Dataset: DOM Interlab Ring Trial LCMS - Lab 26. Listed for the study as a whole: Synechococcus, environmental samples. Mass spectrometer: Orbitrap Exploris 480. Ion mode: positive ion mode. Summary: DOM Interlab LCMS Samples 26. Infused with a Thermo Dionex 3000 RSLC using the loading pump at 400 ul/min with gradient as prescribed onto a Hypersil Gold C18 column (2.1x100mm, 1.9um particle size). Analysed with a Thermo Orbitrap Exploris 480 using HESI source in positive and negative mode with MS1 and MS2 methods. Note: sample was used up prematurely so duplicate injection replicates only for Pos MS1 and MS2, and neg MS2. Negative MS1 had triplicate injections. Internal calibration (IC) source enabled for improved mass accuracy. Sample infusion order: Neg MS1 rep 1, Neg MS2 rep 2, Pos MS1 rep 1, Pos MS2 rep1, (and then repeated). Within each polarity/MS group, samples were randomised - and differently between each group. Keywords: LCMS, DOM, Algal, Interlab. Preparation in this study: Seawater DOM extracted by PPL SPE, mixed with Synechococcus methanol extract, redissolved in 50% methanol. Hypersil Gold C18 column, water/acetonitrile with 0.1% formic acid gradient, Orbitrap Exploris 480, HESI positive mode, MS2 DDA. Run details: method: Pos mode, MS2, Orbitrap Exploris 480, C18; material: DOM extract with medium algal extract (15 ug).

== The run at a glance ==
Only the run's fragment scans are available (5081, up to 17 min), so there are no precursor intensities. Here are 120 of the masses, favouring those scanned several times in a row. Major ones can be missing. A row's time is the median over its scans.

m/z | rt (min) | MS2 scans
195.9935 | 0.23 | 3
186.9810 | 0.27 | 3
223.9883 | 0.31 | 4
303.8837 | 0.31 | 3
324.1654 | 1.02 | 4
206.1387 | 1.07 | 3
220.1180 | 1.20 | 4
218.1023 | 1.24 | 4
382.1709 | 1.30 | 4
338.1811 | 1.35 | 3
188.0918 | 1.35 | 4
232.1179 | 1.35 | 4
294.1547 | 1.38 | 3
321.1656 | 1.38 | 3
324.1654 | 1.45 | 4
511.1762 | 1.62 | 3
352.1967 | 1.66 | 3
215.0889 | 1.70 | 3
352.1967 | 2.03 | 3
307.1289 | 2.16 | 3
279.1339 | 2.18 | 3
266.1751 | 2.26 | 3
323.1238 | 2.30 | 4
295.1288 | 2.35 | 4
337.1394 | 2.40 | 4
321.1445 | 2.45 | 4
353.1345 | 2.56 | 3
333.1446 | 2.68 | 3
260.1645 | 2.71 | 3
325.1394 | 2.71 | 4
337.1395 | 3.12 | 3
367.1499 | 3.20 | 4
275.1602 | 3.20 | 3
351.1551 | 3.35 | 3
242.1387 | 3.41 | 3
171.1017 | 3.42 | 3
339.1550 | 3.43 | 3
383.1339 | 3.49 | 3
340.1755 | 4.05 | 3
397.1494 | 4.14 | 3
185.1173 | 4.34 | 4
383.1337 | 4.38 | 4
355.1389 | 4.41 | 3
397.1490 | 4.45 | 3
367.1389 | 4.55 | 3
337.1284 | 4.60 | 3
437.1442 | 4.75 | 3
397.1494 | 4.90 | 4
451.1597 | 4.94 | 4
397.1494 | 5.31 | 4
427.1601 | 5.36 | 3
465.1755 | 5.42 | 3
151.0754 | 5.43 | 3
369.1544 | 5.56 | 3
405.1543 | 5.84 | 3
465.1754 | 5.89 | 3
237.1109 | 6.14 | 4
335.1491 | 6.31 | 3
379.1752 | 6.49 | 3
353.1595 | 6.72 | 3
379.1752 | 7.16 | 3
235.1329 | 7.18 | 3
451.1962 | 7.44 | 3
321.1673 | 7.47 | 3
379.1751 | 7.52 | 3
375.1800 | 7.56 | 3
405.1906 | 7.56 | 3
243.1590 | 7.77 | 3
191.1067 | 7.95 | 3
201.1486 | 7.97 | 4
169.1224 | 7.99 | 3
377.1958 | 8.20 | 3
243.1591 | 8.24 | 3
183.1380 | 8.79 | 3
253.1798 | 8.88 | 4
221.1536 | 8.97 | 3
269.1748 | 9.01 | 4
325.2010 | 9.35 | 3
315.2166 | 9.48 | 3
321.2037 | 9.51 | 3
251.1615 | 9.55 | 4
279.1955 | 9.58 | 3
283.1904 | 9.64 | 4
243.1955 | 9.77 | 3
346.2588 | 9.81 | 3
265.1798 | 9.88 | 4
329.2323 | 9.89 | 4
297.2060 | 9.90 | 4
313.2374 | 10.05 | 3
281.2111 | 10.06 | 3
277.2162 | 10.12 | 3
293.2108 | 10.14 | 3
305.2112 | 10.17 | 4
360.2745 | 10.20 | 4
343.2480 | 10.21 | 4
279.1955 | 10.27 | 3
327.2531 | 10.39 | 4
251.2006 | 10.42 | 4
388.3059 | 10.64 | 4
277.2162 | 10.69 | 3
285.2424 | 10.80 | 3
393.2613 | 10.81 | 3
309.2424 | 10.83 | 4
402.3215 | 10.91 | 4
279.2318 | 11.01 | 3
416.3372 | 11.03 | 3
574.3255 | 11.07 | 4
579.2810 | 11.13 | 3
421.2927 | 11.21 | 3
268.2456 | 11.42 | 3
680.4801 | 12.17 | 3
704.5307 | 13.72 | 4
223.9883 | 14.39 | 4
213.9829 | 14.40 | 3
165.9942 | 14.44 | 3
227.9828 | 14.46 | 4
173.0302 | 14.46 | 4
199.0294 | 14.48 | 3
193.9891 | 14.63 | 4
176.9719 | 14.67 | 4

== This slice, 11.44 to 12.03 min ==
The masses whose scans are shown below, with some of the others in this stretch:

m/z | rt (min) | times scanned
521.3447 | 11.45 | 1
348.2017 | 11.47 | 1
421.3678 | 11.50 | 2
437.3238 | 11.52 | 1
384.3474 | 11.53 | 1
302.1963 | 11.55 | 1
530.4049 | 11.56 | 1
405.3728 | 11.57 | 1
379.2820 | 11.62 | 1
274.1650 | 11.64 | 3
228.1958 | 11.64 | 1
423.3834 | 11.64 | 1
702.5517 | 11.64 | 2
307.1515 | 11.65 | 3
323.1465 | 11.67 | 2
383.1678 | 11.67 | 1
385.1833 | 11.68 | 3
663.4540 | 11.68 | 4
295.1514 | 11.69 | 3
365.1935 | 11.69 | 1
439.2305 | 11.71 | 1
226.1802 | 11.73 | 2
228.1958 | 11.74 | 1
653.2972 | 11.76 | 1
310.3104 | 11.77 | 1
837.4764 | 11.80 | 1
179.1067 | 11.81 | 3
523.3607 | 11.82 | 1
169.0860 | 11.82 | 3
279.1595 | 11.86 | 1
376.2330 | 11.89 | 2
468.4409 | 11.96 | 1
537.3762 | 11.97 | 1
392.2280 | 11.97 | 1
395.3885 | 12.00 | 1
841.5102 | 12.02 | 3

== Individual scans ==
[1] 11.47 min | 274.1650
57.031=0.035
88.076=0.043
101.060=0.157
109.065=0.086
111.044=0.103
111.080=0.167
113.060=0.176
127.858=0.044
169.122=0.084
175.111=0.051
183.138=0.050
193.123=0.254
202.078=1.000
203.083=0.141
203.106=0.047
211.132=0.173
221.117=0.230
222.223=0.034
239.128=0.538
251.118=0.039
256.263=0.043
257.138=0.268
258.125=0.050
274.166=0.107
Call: Likely formula C13H20O5 ([M+NH4]+, ion C13H24NO5+).
Assigned peaks: 274.166 C13H24NO5+ (precursor); 257.138 C13H21O5+; 239.128 C13H19O4+; 221.117 C13H17O3+; 211.132 C12H19O3+; 203.106 C13H15O2+; 193.123 C12H17O2+; 183.138 C11H19O2+; 175.111 C12H15O+; 169.122 C10H17O2+; 113.060 C6H9O2+; 111.080 C7H11O+; 111.044 C6H7O2+; 109.065 C7H9O+; 101.060 C5H9O2+

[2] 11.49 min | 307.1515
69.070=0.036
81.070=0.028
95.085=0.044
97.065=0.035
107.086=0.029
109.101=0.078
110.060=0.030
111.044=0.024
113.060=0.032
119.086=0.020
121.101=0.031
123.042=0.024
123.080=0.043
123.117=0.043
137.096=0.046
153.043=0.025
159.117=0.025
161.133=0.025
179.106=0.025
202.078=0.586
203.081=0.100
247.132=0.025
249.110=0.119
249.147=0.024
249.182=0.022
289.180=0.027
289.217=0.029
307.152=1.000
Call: Best ion formula, uncertain: C15H24NaO5+.

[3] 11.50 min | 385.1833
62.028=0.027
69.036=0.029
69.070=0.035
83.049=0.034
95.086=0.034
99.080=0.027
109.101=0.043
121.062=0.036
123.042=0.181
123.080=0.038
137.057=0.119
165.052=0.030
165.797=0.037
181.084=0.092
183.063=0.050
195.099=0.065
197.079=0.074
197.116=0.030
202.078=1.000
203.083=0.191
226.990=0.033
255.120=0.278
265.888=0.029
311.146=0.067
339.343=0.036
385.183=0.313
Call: Best ion formula, uncertain: C17H30NaO8+.

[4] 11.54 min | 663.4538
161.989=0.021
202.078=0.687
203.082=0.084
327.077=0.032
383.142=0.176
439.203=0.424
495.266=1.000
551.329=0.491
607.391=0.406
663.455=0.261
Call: Tentative: Tris(2,4-di-tert-butylphenyl)phosphate (C42H63O4P, [M+H]+), CC(C)(C)c1ccc(OP(=O)(Oc2ccc(C(C)(C)C)cc2C(C)(C)C)Oc2ccc(C(C)(C)C)cc2C(C)(C)C)c(C(C)(C)C)c1, or a close isomer.
Assigned peaks: 663.455 C42H64O4P+ (precursor); 607.391 C38H56O4P+; 551.329 C34H48O4P+; 495.266 C30H40O4P+; 439.203 C26H32O4P+; 383.142 C22H24O4P+

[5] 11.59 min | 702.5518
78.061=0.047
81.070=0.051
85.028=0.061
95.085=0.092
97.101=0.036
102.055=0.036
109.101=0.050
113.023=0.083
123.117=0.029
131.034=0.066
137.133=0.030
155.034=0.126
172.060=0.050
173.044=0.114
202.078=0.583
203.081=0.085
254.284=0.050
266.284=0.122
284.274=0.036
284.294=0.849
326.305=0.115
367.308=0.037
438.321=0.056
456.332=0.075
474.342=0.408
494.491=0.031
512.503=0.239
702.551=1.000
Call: By mass alone: 172.060 C7H10NO4+, 155.034 C7H7O4+, 131.034 C5H7O4+, 113.023 C5H5O3+, 109.101 C8H13+, 95.085 C7H11+, 85.028 C4H5O2+, 81.070 C6H9+.

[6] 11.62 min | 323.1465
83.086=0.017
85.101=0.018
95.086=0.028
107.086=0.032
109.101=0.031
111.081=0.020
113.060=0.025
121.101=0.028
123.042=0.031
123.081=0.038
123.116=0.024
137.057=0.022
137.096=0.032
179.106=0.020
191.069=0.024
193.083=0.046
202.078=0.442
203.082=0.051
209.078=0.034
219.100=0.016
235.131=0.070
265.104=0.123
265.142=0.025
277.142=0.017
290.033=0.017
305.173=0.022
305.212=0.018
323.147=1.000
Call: Best ion formula, uncertain: C15H24NaO6+.

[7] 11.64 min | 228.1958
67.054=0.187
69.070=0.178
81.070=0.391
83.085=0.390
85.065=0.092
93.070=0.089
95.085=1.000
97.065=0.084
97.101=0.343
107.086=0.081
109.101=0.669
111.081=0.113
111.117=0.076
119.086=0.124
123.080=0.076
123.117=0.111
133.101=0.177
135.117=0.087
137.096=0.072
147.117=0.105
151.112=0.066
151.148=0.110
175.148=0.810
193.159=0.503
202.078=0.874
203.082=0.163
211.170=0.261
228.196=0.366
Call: Ion formula C13H26NO2+; adduct and structure open.
Assigned peaks: 228.196 C13H26NO2+ (precursor); 211.170 C13H23O2+; 193.159 C13H21O+; 175.148 C13H19+; 151.148 C11H19+; 151.112 C10H15O+; 147.117 C11H15+; 135.117 C10H15+; 133.101 C10H13+; 123.117 C9H15+; 123.080 C8H11O+; 119.086 C9H11+; 111.117 C8H15+; 111.081 C7H11O+; 109.101 C8H13+; 107.086 C8H11+; 97.101 C7H13+; 97.065 C6H9O+; 95.085 C7H11+; 93.070 C7H9+; 85.065 C5H9O+; 83.085 C6H11+; 81.070 C6H9+; 69.070 C5H9+; 67.054 C5H7+

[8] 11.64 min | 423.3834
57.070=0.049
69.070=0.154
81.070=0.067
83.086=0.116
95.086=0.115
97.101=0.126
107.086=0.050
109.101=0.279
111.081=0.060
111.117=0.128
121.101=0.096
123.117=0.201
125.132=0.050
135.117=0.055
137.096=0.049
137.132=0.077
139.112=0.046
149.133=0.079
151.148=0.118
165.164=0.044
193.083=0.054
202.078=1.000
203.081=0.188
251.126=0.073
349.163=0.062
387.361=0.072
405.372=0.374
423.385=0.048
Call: Likely formula C27H50O3 ([M+H]+, ion C27H51O3+).
Assigned peaks: 423.385 C27H51O3+ (precursor); 405.372 C27H49O2+; 387.361 C27H47O+; 165.164 C12H21+; 151.148 C11H19+; 149.133 C11H17+; 139.112 C9H15O+; 137.132 C10H17+; 137.096 C9H13O+; 135.117 C10H15+; 125.132 C9H17+; 123.117 C9H15+; 121.101 C9H13+; 111.117 C8H15+; 111.081 C7H11O+; 109.101 C8H13+; 107.086 C8H11+; 97.101 C7H13+; 95.086 C7H11+; 83.086 C6H11+; 81.070 C6H9+; 69.070 C5H9+; 57.070 C4H9+

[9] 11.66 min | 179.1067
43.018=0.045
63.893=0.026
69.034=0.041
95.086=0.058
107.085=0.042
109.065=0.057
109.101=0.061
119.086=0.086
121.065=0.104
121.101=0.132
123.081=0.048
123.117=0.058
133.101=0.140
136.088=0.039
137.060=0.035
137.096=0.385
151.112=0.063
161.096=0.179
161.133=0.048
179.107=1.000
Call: Ion formula C11H15O2+; adduct and structure open. Class: Organooxygen compounds.
Assigned peaks: 179.107 C11H15O2+ (precursor); 161.096 C11H13O+; 151.112 C10H15O+; 137.096 C9H13O+; 137.060 C8H9O2+; 136.088 C9H12O+•; 133.101 C10H13+; 123.117 C9H15+; 123.081 C8H11O+; 121.101 C9H13+; 121.065 C8H9O+; 119.086 C9H11+; 109.101 C8H13+; 109.065 C7H9O+; 107.085 C8H11+; 95.086 C7H11+; 69.034 C4H5O+; 43.018 C2H3O+

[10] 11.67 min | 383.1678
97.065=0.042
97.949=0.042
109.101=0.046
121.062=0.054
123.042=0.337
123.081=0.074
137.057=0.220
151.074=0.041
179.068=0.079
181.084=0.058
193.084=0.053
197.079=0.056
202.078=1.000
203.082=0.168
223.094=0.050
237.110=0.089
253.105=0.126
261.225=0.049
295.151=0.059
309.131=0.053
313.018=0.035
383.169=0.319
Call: By mass alone: 123.081 C8H11O+. Candidate ion formulas, none certain: C17H28NaO8+, score 0.31.

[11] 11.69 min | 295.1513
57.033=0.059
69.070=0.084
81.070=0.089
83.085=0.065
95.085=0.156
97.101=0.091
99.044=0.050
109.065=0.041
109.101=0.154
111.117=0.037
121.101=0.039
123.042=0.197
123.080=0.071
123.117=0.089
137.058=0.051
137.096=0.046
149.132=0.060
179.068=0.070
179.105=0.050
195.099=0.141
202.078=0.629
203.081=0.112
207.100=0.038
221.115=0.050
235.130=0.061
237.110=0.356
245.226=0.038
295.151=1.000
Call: Probably not a sample metabolite as such: magnesium adduct ion, MgC16H24O2Na+.

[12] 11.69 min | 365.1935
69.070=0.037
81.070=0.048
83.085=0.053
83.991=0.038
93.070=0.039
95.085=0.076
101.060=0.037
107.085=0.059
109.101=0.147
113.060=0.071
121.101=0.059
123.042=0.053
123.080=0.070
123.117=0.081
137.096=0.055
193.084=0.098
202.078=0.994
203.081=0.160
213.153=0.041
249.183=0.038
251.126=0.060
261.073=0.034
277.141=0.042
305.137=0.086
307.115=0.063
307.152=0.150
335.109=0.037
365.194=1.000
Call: Best ion formula, uncertain: C18H30NaO6+. The call may need more than this one scan.

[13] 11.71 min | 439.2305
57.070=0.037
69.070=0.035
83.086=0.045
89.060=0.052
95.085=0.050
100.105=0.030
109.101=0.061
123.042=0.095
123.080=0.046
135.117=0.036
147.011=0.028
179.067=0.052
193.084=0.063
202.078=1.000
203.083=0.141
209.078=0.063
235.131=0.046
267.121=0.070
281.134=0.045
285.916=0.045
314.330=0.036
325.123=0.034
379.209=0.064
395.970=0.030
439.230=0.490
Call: Best ion formula, uncertain: C21H36NaO8+.
Assigned peaks: 439.230 C21H36NaO8+ (precursor); 379.209 C19H32NaO6+; 267.121 C12H20NaO5+; 235.131 C12H20NaO3+; 209.078 C9H14NaO4+; 193.084 C9H14NaO3+; 179.067 C8H12NaO3+; 123.080 C8H11O+; 123.042 C5H8NaO2+; 109.101 C8H13+; 95.085 C7H11+; 89.060 C4H9O2+; 83.086 C6H11+

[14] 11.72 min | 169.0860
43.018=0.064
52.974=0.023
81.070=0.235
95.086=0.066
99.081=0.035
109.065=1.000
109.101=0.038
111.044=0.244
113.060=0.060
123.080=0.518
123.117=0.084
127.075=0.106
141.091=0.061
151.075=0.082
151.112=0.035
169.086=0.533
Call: Likely formula C9H12O3 ([M+H]+, ion C9H13O3+).
Structure candidates for C9H12O3 [M+H]+, most likely first: 0.27 3-methyl-2-(3-oxobutyl)-2H-furan-5-one, CC(=O)CCC1OC(=O)C=C1C; 0.14 3,5-dimethyl-5-(2-oxopropyl)furan-2-one, CC(=O)CC1(C)C=C(C)C(=O)O1; 0.05 CC(=O)CCC1=C(C)COC1=O (in silico); 0.54 not listed
Assigned peaks: 169.086 C9H13O3+ (precursor); 151.075 C9H11O2+; 141.091 C8H13O2+; 127.075 C7H11O2+; 123.080 C8H11O+; 113.060 C6H9O2+; 111.044 C6H7O2+; 109.065 C7H9O+; 95.086 C7H11+; 81.070 C6H9+; 43.018 C2H3O+

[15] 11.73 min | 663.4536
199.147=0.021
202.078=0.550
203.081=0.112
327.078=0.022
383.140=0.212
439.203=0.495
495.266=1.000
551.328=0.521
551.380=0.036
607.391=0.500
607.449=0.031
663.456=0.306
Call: C42H63O4P, [M+H]+: Tris(2,4-di-tert-butylphenyl)phosphate or an isomer (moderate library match). CC(C)(C)c1ccc(OP(=O)(Oc2ccc(C(C)(C)C)cc2C(C)(C)C)Oc2ccc(C(C)(C)C)cc2C(C)(C)C)c(C(C)(C)C)c1.
Assigned peaks: 663.456 C42H64O4P+ (precursor); 607.391 C38H56O4P+; 551.328 C34H48O4P+; 495.266 C30H40O4P+; 439.203 C26H32O4P+; 383.140 C22H24O4P+

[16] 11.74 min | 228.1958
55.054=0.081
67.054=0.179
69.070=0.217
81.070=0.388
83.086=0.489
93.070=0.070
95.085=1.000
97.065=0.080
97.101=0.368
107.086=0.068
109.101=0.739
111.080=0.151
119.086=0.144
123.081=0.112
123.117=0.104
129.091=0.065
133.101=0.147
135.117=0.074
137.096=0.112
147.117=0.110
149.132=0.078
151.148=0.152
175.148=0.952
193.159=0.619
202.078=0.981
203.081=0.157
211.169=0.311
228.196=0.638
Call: Ion formula C13H26NO2+; adduct and structure open.
Assigned peaks: 228.196 C13H26NO2+ (precursor); 211.169 C13H23O2+; 193.159 C13H21O+; 175.148 C13H19+; 151.148 C11H19+; 149.132 C11H17+; 147.117 C11H15+; 135.117 C10H15+; 133.101 C10H13+; 129.091 C7H13O2+; 123.117 C9H15+; 123.081 C8H11O+; 119.086 C9H11+; 111.080 C7H11O+; 109.101 C8H13+; 107.086 C8H11+; 97.101 C7H13+; 97.065 C6H9O+; 95.085 C7H11+; 93.070 C7H9+; 83.086 C6H11+; 81.070 C6H9+; 69.070 C5H9+; 67.054 C5H7+; 55.054 C4H7+

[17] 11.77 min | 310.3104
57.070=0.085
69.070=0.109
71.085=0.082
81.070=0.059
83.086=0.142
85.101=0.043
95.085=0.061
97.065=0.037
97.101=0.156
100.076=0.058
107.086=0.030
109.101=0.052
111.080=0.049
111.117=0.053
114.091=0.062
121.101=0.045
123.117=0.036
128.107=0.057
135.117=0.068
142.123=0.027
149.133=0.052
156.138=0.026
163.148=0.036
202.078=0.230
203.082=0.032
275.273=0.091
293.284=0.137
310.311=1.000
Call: Ion formula C20H40NO+; adduct and structure open.
Assigned peaks: 310.311 C20H40NO+ (precursor); 293.284 C20H37O+; 275.273 C20H35+; 163.148 C12H19+; 156.138 C9H18NO+; 149.133 C11H17+; 142.123 C8H16NO+; 135.117 C10H15+; 128.107 C7H14NO+; 123.117 C9H15+; 121.101 C9H13+; 114.091 C6H12NO+; 111.117 C8H15+; 111.080 C7H11O+; 109.101 C8H13+; 107.086 C8H11+; 100.076 C5H10NO+; 97.101 C7H13+; 97.065 C6H9O+; 95.085 C7H11+; 85.101 C6H13+; 83.086 C6H11+; 81.070 C6H9+; 71.085 C5H11+; 69.070 C5H9+; 57.070 C4H9+

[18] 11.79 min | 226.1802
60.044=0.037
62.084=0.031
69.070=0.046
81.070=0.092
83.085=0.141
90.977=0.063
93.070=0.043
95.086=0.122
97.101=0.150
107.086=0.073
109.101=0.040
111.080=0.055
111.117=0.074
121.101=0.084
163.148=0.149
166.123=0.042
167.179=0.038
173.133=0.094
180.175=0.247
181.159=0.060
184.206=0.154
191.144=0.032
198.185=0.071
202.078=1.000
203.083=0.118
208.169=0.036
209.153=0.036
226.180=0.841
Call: Ion formula C13H24NO2+; adduct and structure open.

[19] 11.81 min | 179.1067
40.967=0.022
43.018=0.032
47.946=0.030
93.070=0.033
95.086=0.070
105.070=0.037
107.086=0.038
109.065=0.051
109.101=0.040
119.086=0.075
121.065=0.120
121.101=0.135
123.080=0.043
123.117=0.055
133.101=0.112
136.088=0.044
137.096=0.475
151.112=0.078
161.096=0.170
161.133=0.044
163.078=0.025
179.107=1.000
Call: Ion formula C11H15O2+; adduct and structure open.
Assigned peaks: 179.107 C11H15O2+ (precursor); 161.096 C11H13O+; 151.112 C10H15O+; 137.096 C9H13O+; 133.101 C10H13+; 123.117 C9H15+; 123.080 C8H11O+; 121.101 C9H13+; 121.065 C8H9O+; 119.086 C9H11+; 109.101 C8H13+; 109.065 C7H9O+; 107.086 C8H11+; 105.070 C8H9+; 95.086 C7H11+; 93.070 C7H9+; 43.018 C2H3O+

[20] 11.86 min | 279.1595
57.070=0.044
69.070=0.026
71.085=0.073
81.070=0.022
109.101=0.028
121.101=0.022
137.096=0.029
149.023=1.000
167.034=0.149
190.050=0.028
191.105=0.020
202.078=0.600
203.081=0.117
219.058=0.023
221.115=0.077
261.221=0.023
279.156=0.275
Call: Likely formula C16H22O4 ([M+H]+, ion C16H23O4+).
Structure candidates for C16H22O4 [M+H]+, most likely first: 0.17 MEHP, CCCCC(CC)COC(=O)c1ccccc1C(=O)O; 0.06 Octyl hydrogen phthalate, CCCCCCCCOC(=O)c1ccccc1C(=O)O; 0.04 Dibutyl phthalate, CCCCOC(=O)c1ccccc1C(=O)OCCCC; 0.73 not listed
Assigned peaks: 279.156 C16H23O4+ (precursor); 167.034 C8H7O4+; 149.023 C8H5O3+; 71.085 C5H11+; 57.070 C4H9+

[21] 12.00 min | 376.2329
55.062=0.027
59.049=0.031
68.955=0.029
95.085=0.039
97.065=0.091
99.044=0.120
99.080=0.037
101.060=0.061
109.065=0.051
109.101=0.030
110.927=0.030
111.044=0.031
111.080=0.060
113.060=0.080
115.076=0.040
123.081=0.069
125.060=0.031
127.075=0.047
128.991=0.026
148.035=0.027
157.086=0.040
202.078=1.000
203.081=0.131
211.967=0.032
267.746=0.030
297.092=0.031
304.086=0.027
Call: Best ion formula, uncertain: C18H34NO7+. This ion alone may not settle the call.

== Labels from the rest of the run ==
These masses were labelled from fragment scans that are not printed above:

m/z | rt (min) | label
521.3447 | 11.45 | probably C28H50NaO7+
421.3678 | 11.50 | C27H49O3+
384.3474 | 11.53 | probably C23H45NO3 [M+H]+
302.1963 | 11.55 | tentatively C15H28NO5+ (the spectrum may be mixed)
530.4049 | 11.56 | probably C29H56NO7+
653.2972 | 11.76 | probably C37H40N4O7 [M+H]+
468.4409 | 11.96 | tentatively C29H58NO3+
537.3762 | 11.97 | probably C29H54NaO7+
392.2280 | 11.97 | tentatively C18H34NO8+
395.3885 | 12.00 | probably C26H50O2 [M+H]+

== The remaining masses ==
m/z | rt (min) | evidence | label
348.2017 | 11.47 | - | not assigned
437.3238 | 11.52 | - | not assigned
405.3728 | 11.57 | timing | probably [M+H-H2O]+ of the molecule that gives 423.3834 (C27H50O3)
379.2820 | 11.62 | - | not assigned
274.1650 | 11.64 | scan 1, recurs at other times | probably C13H20O5 [M+NH4]+ (perhaps background, or a peak's tail)
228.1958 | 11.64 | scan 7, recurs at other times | C13H26NO2+ (perhaps background, or a peak's tail)
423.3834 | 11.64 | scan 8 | probably C27H50O3 [M+H]+
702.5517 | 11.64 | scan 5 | not assigned
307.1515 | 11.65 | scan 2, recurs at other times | tentatively C15H24NaO5+ (perhaps background, or a peak's tail)
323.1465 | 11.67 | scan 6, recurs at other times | tentatively C15H24NaO6+ (perhaps background, or a peak's tail)
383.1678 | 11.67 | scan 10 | not assigned
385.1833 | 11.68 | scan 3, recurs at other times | tentatively C17H30NaO8+ (perhaps background, or a peak's tail)
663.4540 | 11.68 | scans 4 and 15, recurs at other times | tentatively Tris(2,4-di-tert-butylphenyl)phosphate or an isomer, C42H63O4P [M+H]+, usually a lab contaminant (perhaps background, or a peak's tail)
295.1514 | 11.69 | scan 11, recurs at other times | probably a magnesium adduct ion (perhaps background, or a peak's tail)
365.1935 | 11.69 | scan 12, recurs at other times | tentatively C18H30NaO6+ (perhaps background, or a peak's tail)
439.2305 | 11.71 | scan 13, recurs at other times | tentatively C21H36NaO8+ (perhaps background, or a peak's tail)
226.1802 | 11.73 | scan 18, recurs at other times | probably C13H24NO2+ (perhaps background, or a peak's tail)
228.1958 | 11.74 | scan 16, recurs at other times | C13H26NO2+ (perhaps background, or a peak's tail)
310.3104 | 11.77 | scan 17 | C20H40NO+
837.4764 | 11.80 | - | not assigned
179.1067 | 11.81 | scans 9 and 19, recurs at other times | C11H15O2+ (perhaps background, or a peak's tail)
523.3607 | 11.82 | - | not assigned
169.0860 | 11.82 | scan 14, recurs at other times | probably C9H12O3 [M+H]+ (perhaps background, or a peak's tail)
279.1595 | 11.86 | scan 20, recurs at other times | probably C16H22O4 [M+H]+ (perhaps background, or a peak's tail)
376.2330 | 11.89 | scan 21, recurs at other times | tentatively C18H34NO7+ (perhaps background, or a peak's tail)
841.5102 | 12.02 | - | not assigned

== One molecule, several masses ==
- At 11.64 min, 2 masses probably come from one molecule, C27H50O3: 423.3834 [M+H]+ and 405.3728 [M+H-H2O]+.